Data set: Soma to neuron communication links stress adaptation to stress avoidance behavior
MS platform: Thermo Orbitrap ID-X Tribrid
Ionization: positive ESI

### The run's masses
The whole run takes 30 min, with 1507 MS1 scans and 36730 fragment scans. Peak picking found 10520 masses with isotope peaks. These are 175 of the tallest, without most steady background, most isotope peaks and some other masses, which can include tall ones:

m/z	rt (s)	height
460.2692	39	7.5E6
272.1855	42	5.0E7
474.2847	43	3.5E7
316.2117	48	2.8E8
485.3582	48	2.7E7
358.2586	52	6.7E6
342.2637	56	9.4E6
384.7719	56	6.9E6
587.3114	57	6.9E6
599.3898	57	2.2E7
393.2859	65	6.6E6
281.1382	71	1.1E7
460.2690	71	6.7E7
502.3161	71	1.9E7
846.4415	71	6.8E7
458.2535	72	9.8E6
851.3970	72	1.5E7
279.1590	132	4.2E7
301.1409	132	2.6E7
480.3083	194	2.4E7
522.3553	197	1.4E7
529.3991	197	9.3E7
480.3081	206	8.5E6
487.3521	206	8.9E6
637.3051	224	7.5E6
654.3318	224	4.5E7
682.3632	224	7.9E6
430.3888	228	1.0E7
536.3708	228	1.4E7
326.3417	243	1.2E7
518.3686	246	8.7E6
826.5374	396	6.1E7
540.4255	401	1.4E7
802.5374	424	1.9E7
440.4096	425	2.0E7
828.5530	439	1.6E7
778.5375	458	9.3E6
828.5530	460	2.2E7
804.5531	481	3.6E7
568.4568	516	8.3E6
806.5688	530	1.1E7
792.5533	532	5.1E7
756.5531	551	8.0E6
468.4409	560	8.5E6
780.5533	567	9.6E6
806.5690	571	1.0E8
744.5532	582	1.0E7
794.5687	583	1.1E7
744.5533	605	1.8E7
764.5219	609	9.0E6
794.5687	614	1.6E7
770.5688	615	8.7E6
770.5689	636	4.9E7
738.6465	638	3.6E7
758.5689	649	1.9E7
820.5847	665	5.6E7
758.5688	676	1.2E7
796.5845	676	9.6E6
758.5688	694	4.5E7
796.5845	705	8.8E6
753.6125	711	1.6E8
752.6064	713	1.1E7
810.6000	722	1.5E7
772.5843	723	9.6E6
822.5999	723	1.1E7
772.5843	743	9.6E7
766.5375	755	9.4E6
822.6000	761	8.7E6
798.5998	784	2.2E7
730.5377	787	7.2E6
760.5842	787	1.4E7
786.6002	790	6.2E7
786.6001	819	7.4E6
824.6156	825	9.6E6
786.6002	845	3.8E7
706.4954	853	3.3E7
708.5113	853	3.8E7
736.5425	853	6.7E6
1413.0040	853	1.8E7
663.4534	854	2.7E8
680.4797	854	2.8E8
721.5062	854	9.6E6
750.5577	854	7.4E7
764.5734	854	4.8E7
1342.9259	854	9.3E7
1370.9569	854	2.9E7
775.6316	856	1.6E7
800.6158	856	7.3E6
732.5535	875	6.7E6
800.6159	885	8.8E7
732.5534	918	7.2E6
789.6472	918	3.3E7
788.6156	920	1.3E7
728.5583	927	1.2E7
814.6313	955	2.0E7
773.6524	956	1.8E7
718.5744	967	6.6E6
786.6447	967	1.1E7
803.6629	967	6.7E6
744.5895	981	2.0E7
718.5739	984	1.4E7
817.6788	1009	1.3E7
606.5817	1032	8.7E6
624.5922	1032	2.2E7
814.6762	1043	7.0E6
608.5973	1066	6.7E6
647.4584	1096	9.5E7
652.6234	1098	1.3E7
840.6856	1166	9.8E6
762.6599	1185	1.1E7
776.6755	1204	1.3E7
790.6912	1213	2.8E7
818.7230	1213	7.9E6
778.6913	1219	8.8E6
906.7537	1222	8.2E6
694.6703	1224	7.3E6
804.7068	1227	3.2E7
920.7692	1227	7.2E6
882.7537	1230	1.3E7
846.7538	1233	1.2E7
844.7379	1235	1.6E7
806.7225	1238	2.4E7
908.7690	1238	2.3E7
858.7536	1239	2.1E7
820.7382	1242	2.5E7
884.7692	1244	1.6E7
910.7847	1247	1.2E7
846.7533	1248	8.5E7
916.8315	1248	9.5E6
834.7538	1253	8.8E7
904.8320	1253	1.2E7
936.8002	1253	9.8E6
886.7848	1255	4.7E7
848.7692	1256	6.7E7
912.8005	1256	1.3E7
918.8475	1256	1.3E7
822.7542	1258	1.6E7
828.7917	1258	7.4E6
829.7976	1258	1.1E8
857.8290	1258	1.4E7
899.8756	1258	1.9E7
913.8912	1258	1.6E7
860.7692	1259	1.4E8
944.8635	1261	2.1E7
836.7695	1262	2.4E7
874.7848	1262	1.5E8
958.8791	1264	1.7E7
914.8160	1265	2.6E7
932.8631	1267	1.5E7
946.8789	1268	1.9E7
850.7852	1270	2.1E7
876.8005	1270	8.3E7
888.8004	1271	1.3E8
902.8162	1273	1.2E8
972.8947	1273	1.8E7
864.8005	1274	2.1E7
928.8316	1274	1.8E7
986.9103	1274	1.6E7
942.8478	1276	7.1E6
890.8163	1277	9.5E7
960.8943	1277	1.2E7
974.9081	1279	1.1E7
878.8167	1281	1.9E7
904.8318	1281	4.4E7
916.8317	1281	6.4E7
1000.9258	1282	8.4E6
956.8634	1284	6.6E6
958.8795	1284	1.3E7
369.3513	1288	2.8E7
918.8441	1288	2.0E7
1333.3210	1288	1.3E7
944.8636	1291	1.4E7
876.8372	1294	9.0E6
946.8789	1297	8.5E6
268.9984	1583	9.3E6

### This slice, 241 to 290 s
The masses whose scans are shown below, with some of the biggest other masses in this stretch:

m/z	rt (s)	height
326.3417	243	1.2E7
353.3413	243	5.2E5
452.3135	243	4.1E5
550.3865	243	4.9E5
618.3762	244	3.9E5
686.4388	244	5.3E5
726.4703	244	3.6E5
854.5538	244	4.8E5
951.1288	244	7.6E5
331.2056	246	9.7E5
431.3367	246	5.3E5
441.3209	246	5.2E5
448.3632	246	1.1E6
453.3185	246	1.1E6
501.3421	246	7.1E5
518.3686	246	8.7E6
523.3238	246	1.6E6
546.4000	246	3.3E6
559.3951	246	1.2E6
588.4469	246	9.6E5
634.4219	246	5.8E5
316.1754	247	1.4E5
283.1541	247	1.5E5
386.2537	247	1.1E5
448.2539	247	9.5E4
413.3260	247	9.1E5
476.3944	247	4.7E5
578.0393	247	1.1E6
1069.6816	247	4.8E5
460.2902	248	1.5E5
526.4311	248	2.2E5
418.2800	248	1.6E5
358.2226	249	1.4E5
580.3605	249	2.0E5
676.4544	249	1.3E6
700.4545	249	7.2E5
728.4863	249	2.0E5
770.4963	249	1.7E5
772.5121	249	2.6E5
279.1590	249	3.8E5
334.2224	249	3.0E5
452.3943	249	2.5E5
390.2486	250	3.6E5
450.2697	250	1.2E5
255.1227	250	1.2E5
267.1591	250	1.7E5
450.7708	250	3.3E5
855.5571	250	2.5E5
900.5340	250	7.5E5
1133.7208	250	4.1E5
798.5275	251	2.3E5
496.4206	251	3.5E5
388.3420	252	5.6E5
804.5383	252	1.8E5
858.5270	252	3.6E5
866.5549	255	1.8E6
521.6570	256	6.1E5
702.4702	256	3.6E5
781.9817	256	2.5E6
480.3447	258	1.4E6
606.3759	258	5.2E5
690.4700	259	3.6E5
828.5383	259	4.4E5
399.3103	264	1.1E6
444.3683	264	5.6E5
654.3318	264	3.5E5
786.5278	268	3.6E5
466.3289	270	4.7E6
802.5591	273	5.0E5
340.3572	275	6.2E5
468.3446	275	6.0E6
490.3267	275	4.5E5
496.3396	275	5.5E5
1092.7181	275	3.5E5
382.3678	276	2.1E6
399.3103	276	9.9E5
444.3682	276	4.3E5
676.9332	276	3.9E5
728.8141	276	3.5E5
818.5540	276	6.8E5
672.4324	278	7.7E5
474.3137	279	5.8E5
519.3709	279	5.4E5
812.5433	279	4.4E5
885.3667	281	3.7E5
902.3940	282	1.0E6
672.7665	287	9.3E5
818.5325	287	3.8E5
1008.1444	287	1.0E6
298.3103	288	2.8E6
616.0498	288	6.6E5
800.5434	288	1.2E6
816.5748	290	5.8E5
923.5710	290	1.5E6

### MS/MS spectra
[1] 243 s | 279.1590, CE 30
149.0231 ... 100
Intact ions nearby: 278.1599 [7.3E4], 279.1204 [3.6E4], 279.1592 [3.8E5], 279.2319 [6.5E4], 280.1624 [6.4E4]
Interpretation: Ion formula C16H23O4+; adduct and structure open. Class: Benzene and substituted derivatives.
Peak assignments:
  149.0231 C8H5O3+

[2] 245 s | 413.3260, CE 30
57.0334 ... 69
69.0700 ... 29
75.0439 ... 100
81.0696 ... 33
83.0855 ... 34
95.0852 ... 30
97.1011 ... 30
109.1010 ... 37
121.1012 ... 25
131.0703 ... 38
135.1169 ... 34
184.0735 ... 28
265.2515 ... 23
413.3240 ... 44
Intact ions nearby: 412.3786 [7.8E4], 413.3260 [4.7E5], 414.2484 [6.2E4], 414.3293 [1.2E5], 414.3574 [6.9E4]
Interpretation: Ion formula C24H45O5+; adduct and structure open.
Peak assignments:
  57.0334 C3H5O+
  69.0700 C5H9+
  75.0439 C3H7O2+
  81.0696 C6H9+
  83.0855 C6H11+
  95.0852 C7H11+
  97.1011 C7H13+
  109.1010 C8H13+
  121.1012 C9H13+
  131.0703 C6H11O3+
  135.1169 C10H15+
  265.2515 C18H33O+
  413.3240 precursor

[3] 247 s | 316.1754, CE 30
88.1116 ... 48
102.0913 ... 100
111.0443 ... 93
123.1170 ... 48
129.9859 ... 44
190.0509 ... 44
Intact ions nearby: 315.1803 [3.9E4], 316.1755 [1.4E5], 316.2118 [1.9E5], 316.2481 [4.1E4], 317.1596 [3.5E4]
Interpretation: Tentative composition C15H26NO6+. The spectrum may be mixed.
Peak assignments:
  88.1116 C5H14N+
  102.0913 C5H12NO+
  111.0443 C6H7O2+
  123.1170 C9H15+

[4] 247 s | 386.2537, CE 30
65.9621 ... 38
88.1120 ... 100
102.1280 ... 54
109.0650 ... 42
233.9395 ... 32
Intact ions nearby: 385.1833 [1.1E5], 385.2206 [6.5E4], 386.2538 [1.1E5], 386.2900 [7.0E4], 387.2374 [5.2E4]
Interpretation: Tentative composition C20H36NO6+. This ion alone may not settle the call. The spectrum may be mixed.
Peak assignments:
  88.1120 C5H14N+
  102.1280 C6H16N+
  109.0650 C7H9O+

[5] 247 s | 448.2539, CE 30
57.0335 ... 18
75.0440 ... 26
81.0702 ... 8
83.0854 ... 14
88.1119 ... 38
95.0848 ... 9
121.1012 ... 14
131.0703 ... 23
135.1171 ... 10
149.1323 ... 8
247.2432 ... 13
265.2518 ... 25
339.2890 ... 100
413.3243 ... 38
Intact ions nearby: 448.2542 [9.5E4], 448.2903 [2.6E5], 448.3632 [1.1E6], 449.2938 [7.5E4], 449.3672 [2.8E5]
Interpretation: Tentative composition C21H38NO9+. The call may need more than this one scan. The spectrum may be mixed.
Peak assignments:
  57.0335 C3H5O+
  75.0440 C3H7O2+
  81.0702 C6H9+
  83.0854 C6H11+
  95.0848 C7H11+
  121.1012 C9H13+
  131.0703 C6H11O3+
  135.1171 C10H15+
  149.1323 C11H17+
  265.2518 C18H33O+

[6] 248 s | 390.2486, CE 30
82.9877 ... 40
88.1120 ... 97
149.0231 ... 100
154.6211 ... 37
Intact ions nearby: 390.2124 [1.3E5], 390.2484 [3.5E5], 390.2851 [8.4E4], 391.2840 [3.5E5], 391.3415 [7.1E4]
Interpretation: Tentative composition C19H36NO7+. A better scan would help confirm this.
Peak assignments:
  88.1120 C5H14N+
  149.0231 C8H5O3+

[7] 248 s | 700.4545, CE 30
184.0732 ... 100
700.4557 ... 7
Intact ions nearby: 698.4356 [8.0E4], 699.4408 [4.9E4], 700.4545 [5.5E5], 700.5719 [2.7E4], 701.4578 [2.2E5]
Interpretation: Probably PS 31:2, C37H68NO10P, as [M+H-H2O]+. A better scan would help confirm this.
Peak assignments:
  184.0732 C5H15NO4P+
  700.4557 precursor

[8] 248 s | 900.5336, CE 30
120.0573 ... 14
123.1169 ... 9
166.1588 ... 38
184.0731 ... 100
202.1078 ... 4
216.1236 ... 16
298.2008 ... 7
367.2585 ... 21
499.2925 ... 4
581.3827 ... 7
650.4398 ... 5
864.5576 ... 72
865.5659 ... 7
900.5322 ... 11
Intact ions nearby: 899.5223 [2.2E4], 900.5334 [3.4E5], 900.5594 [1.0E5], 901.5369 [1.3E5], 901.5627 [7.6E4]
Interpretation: Mass differences fit HCl to 864.5576. Small ions: 166.1588 C11H20N+, 123.1169 C9H15+. No confident formula. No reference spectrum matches.

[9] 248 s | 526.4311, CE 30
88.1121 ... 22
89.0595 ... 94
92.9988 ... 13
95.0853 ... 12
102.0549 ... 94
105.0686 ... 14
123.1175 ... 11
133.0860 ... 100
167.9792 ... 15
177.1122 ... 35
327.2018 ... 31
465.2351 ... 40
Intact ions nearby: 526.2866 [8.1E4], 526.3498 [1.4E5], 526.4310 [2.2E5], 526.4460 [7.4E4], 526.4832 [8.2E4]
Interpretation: Tentative composition C27H60NO8+. The spectrum may be mixed.
Peak assignments:
  95.0853 C7H11+
  123.1175 C9H15+

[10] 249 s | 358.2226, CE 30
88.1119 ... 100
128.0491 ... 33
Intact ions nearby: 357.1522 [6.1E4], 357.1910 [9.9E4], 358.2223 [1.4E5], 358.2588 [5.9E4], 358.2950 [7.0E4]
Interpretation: Tentative composition C18H32NO6+. This ion alone may not settle the call. The spectrum may be mixed.
Peak assignments:
  88.1119 C5H14N+
  128.0491 C9H6N+

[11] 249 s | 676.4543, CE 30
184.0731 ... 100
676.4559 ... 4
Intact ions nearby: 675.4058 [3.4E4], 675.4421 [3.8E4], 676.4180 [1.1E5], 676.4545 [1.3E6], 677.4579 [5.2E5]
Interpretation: Likely formula C35H66NO9P ([M+H]+, ion C35H67NO9P+).
Peak assignments:
  184.0731 C5H15NO4P+
  676.4559 precursor

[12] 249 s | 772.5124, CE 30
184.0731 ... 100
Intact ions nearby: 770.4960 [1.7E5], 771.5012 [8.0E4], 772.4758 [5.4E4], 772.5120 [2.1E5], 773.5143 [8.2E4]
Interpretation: Lipid PS 35:3 (C41H74NO10P, [M+H]+); chains and positions are not fixed.
Peak assignments:
  184.0731 C5H15NO4P+

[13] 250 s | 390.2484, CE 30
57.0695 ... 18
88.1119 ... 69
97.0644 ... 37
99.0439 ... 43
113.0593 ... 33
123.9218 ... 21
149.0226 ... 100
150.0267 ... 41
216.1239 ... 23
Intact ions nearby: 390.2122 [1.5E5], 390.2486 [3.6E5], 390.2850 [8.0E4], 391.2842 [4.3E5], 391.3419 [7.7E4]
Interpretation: Tentative composition C19H36NO7+. A better scan would help confirm this.
Peak assignments:
  57.0695 C4H9+
  88.1119 C5H14N+
  97.0644 C6H9O+
  99.0439 C5H7O2+
  113.0593 C6H9O2+
  149.0226 C8H5O3+

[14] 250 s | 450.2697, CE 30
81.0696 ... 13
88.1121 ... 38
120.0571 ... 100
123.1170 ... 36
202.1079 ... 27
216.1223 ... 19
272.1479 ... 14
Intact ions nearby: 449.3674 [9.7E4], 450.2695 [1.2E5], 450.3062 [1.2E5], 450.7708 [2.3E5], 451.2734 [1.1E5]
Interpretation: Small ions: 123.1170 C9H15+, 88.1121 C5H14N+, 81.0696 C6H9+. No confident formula. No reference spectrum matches. The spectrum may be mixed.

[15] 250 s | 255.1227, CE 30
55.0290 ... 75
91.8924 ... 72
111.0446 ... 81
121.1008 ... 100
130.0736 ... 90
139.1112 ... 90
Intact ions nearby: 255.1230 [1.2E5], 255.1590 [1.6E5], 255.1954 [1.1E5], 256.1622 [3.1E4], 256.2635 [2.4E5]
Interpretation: Ion formula C13H19O5+; adduct and structure open. This ion alone may not settle the call.
Peak assignments:
  111.0446 C6H7O2+
  121.1008 C9H13+
  139.1112 C9H15O+

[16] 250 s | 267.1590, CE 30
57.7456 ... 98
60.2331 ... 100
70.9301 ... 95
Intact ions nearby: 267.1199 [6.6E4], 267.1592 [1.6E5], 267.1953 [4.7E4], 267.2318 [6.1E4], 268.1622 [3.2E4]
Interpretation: Tentative composition C15H23O4+. A better scan would help confirm this. Some main peaks are unassigned, so the spectrum may be mixed. The spectrum may be mixed.

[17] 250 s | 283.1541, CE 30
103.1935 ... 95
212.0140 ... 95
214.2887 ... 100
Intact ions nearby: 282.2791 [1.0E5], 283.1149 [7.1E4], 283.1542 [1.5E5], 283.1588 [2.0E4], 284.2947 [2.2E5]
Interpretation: Tentative composition C15H23O5+. This ion alone may not settle the call. Some main peaks are unassigned, so the spectrum may be mixed. The spectrum may be mixed.

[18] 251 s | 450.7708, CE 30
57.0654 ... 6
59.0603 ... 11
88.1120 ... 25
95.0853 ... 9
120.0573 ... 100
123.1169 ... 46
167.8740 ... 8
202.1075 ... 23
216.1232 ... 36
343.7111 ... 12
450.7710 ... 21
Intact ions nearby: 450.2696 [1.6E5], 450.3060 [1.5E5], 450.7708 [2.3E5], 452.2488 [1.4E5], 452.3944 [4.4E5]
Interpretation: Small ions: 123.1169 C9H15+, 95.0853 C7H11+, 88.1120 C5H14N+, 59.0603 C2H7N2+. No confident formula. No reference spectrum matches. The spectrum may be mixed.

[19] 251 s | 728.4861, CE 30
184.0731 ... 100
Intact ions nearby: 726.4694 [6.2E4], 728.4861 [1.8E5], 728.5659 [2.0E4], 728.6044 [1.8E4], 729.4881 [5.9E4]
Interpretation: Tentatively the lipid PS O-33:4 (C39H70NO9P, [M+H]+). A better scan would help confirm this.
Peak assignments:
  184.0731 C5H15NO4P+

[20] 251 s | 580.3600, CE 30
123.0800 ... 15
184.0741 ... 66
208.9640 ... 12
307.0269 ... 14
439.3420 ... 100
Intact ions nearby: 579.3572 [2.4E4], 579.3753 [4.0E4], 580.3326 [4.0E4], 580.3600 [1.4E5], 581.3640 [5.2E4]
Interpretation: Ion formula C28H55NO9P+; adduct and structure open. A better scan would help confirm this.
Peak assignments:
  123.0800 C8H11O+
  439.3420 C26H47O5+

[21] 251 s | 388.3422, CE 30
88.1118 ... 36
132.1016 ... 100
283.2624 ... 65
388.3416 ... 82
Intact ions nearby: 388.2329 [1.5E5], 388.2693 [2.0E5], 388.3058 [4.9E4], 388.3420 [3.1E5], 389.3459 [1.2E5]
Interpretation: Ion formula C22H46NO4+; adduct and structure open.
Peak assignments:
  88.1118 C5H14N+
  132.1016 C6H14NO2+
  283.2624 C18H35O2+
  388.3416 precursor
Chance of each structure for C22H45NO4 [M+H]+:
  2-[bis(2-hydroxyethyl)amino]ethyl hexadecanoate, CCCCCCCCCCCCCCCC(=O)OCCN(CCO)CCO (16%)
  not listed (84%)

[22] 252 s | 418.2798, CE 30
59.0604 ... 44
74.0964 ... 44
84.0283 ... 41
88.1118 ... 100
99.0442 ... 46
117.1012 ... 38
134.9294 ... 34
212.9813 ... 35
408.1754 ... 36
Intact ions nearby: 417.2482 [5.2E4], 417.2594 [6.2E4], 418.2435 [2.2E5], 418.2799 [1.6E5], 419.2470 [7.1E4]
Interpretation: Ion formula C21H40NO7+; adduct and structure open. A better scan would help confirm this. The spectrum may be mixed.

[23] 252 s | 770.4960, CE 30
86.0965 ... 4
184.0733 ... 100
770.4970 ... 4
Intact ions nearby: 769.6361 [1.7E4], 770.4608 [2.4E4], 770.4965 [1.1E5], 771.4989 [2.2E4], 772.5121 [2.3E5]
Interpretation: Tentatively the lipid PS 35:4 (C41H72NO10P, [M+H]+).
Peak assignments:
  86.0965 C5H12N+
  184.0733 C5H15NO4P+
  770.4970 precursor

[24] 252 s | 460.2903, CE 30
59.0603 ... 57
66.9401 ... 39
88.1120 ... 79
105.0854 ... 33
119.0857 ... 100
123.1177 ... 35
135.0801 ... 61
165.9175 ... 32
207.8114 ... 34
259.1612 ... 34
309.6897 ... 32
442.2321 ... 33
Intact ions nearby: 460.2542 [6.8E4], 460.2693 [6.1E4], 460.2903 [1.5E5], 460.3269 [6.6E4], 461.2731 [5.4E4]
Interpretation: Tentative composition C23H42NO8+. The call may need more than this one scan. The spectrum may be mixed.

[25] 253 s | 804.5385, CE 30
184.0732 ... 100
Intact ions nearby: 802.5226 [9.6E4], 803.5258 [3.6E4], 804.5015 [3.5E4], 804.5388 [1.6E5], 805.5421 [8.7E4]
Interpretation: Tentative composition C42H79NO11P+.
Peak assignments:
  184.0732 C5H15NO4P+

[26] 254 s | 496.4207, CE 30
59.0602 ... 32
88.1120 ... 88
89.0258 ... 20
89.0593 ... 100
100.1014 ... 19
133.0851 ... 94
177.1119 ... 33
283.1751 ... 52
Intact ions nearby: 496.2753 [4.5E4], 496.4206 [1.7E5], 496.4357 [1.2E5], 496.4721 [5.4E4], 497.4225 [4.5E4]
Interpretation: Tentative composition C26H58NO7+. The spectrum may be mixed.
Peak assignments:
  283.1751 C12H27O7+

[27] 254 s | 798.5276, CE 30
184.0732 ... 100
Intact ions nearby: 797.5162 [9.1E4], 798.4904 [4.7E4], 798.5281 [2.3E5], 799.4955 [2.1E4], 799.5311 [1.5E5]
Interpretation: Likely formula C43H76NO10P ([M+H]+, ion C43H77NO10P+).
Peak assignments:
  184.0732 C5H15NO4P+
Chance of each structure for C43H76NO10P [M+H]+:
  CCCCCCCCCCCCCCC(=O)OCC(COP(=O)([O-])OCC[N+](C)(C)C)OC(=O)CCCC=CCC1C=CC(=O)C1C=CC(O)CCCCC (15%)
  CCCCCCCCCCCCCCC(=O)OC(COC(=O)CCCC=CCC1C=CC(=O)C1C=CC(O)CCCCC)COP(=O)([O-])OCC[N+](C)(C)C (7%)
  not listed (78%)

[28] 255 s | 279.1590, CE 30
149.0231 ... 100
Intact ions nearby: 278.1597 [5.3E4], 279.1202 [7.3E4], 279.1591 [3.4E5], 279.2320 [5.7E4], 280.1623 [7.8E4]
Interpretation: Likely formula C16H22O4 ([M+H]+, ion C16H23O4+). Class: Benzene and substituted derivatives.
Peak assignments:
  149.0231 C8H5O3+
Chance of each structure for C16H22O4 [M+H]+:
  Dibutyl phthalate, CCCCOC(=O)c1ccccc1C(=O)OCCCC (32%)
  Diisobutyl phthalate, CC(C)COC(=O)c1ccccc1C(=O)OCC(C)C (6%)
  Octyl hydrogen phthalate, CCCCCCCCOC(=O)c1ccccc1C(=O)O (3%)
  not listed (59%)

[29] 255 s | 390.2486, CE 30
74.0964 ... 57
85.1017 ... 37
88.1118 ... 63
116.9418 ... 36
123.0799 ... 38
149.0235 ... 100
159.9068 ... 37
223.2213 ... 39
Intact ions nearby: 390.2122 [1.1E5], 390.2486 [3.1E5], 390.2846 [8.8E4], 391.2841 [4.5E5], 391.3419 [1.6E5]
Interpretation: Tentative composition C19H36NO7+. A better scan would help confirm this.
Peak assignments:
  74.0964 C4H12N+
  85.1017 C6H13+
  88.1118 C5H14N+
  123.0799 C8H11O+
  149.0235 C8H5O3+

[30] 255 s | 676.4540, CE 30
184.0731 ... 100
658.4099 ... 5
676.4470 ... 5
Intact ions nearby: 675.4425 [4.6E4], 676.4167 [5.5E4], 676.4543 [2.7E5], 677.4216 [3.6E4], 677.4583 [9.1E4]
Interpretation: Probably PS 29:0, C35H68NO10P, as [M+H-H2O]+.
Peak assignments:
  184.0731 C5H15NO4P+
  676.4470 precursor

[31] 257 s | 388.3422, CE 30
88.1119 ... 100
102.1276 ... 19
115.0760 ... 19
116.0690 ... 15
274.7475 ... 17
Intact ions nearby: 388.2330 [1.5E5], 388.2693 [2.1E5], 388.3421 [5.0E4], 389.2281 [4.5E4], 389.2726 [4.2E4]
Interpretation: Tentative composition C22H46NO4+. The spectrum may be mixed.
Peak assignments:
  88.1119 C5H14N+
  102.1276 C6H16N+
  115.0760 C6H11O2+

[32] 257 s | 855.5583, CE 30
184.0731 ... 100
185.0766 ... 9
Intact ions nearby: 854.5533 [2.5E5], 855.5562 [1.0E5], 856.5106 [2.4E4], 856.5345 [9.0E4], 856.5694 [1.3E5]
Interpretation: Tentative composition C46H81NO11P+. What was isolated is the M+1 isotope of that ion.

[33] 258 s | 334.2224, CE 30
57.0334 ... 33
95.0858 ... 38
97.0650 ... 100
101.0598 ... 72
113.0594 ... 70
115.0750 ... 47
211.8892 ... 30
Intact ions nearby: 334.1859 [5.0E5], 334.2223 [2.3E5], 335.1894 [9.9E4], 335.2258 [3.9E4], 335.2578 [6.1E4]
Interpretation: Tentative composition C16H32NO6+. The spectrum may be mixed.
Peak assignments:
  57.0334 C3H5O+
  95.0858 C7H11+
  97.0650 C6H9O+
  101.0598 C5H9O2+
  113.0594 C6H9O2+
  115.0750 C6H11O2+

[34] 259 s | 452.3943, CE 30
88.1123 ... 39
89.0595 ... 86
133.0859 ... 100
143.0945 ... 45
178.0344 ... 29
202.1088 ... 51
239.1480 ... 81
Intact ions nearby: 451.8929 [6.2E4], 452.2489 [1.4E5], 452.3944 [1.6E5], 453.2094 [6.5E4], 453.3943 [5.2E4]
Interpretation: Tentative composition C24H54NO6+. The spectrum may be mixed.
Peak assignments:
  239.1480 C10H23O6+

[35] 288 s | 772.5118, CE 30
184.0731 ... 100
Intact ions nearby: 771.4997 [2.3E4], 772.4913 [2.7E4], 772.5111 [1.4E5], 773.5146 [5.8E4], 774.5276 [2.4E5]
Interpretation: Tentatively the lipid PS 35:3 (C41H74NO10P, [M+H]+). A better scan would help confirm this.
Peak assignments:
  184.0731 C5H15NO4P+

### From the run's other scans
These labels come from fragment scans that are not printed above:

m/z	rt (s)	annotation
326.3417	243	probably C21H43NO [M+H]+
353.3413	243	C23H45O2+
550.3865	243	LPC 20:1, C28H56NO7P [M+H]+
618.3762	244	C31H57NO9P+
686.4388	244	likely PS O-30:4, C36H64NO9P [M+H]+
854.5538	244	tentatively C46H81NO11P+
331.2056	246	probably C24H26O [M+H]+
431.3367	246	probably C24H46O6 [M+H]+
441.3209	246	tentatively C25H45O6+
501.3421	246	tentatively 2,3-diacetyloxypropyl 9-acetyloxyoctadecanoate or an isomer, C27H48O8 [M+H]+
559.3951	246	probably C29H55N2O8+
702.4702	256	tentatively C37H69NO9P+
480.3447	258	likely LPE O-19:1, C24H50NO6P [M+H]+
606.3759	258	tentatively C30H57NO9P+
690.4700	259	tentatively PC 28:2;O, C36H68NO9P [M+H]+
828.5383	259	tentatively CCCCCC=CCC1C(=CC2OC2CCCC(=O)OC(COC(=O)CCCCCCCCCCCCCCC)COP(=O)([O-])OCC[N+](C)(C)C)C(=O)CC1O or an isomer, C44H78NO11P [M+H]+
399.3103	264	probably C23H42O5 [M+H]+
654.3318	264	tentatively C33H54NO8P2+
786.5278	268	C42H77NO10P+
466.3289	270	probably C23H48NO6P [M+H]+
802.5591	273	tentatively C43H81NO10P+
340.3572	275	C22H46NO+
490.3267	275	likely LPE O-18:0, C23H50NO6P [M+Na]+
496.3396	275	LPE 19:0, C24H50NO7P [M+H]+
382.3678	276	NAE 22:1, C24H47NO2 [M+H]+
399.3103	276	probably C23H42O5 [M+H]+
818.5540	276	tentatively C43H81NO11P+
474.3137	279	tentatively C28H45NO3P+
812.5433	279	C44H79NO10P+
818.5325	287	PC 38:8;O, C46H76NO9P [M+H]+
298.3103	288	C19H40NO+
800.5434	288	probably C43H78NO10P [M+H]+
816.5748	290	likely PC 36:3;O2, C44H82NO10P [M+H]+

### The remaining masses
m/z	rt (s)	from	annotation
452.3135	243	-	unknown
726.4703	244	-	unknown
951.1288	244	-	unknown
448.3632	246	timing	probably [M+NH4]+ of the molecule that gives 431.3367 (C24H46O6)
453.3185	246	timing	probably [M+Na]+ of the molecule that gives 431.3367 (C24H46O6)
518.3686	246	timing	probably [M+NH4]+ of the molecule that gives 501.3421 (C27H48O8)
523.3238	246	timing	probably [M+Na]+ of the molecule that gives 501.3421 (C27H48O8)
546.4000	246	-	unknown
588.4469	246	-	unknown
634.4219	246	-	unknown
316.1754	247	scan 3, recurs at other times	tentatively C15H26NO6+ (the spectrum may be mixed) (perhaps background, or a peak's tail)
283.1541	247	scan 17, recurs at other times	tentatively C15H23O5+ (the spectrum may be mixed) (perhaps background, or a peak's tail)
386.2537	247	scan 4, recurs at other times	tentatively C20H36NO6+ (the spectrum may be mixed) (perhaps background, or a peak's tail)
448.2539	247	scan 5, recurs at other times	tentatively C21H38NO9+ (the spectrum may be mixed) (perhaps background, or a peak's tail)
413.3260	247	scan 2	C24H45O5+
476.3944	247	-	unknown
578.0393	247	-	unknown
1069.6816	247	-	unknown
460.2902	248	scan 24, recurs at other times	tentatively C23H42NO8+ (the spectrum may be mixed) (perhaps background, or a peak's tail)
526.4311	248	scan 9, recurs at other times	tentatively C27H60NO8+ (the spectrum may be mixed) (perhaps background, or a peak's tail)
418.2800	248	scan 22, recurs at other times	probably C21H40NO7+ (the spectrum may be mixed) (perhaps background, or a peak's tail)
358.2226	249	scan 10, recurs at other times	tentatively C18H32NO6+ (the spectrum may be mixed) (perhaps background, or a peak's tail)
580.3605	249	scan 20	probably C28H55NO9P+
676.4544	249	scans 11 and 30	likely PS 29:0, C35H68NO10P [M+H-H2O]+
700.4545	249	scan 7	likely PS 31:2, C37H68NO10P [M+H-H2O]+
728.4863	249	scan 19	tentatively PS O-33:4, C39H70NO9P [M+H]+
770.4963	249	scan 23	tentatively PS 35:4, C41H72NO10P [M+H]+
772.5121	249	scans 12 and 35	PS 35:3, C41H74NO10P [M+H]+
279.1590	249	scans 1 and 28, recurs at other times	probably C16H22O4 [M+H]+ (perhaps background, or a peak's tail)
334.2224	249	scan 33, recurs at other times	tentatively C16H32NO6+ (the spectrum may be mixed) (perhaps background, or a peak's tail)
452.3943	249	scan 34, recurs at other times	tentatively C24H54NO6+ (the spectrum may be mixed) (perhaps background, or a peak's tail)
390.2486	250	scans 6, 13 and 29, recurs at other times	tentatively C19H36NO7+ (perhaps background, or a peak's tail)
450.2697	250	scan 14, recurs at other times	unknown (perhaps background, or a peak's tail)
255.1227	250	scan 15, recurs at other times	probably C13H19O5+ (perhaps background, or a peak's tail)
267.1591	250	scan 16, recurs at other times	tentatively C15H23O4+ (the spectrum may be mixed) (perhaps background, or a peak's tail)
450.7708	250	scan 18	unknown
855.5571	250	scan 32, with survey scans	probably an isotope peak of 854.5538
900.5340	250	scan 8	unknown
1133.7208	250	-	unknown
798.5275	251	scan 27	probably C43H76NO10P [M+H]+
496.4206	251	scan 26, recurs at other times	tentatively C26H58NO7+ (the spectrum may be mixed) (perhaps background, or a peak's tail)
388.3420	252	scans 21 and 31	C22H46NO4+
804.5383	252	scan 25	tentatively C42H79NO11P+
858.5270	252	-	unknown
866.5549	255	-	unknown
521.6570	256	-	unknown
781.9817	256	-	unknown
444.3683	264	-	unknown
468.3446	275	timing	probably [M+H]+ of the molecule that gives 490.3267 (likely LPE O-18:0)
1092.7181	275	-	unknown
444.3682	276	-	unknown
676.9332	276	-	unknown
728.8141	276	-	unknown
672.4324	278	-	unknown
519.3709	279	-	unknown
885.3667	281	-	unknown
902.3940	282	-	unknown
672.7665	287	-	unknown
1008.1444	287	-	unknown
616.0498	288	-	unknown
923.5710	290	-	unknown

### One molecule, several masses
- At 246 s, 3 masses probably come from one molecule, tentatively 2,3-diacetyloxypropyl 9-acetyloxyoctadecanoate or an isomer (C27H48O8): 501.3421 [M+H]+, 523.3238 [M+Na]+ and 518.3686 [M+NH4]+.
- At 246 s, 3 masses probably come from one molecule, C24H46O6: 431.3367 [M+H]+, 453.3185 [M+Na]+ and 448.3632 [M+NH4]+.
- At 275 s, 2 masses probably come from one molecule, likely LPE O-18:0 (C23H50NO6P): 490.3267 [M+Na]+ and 468.3446 [M+H]+.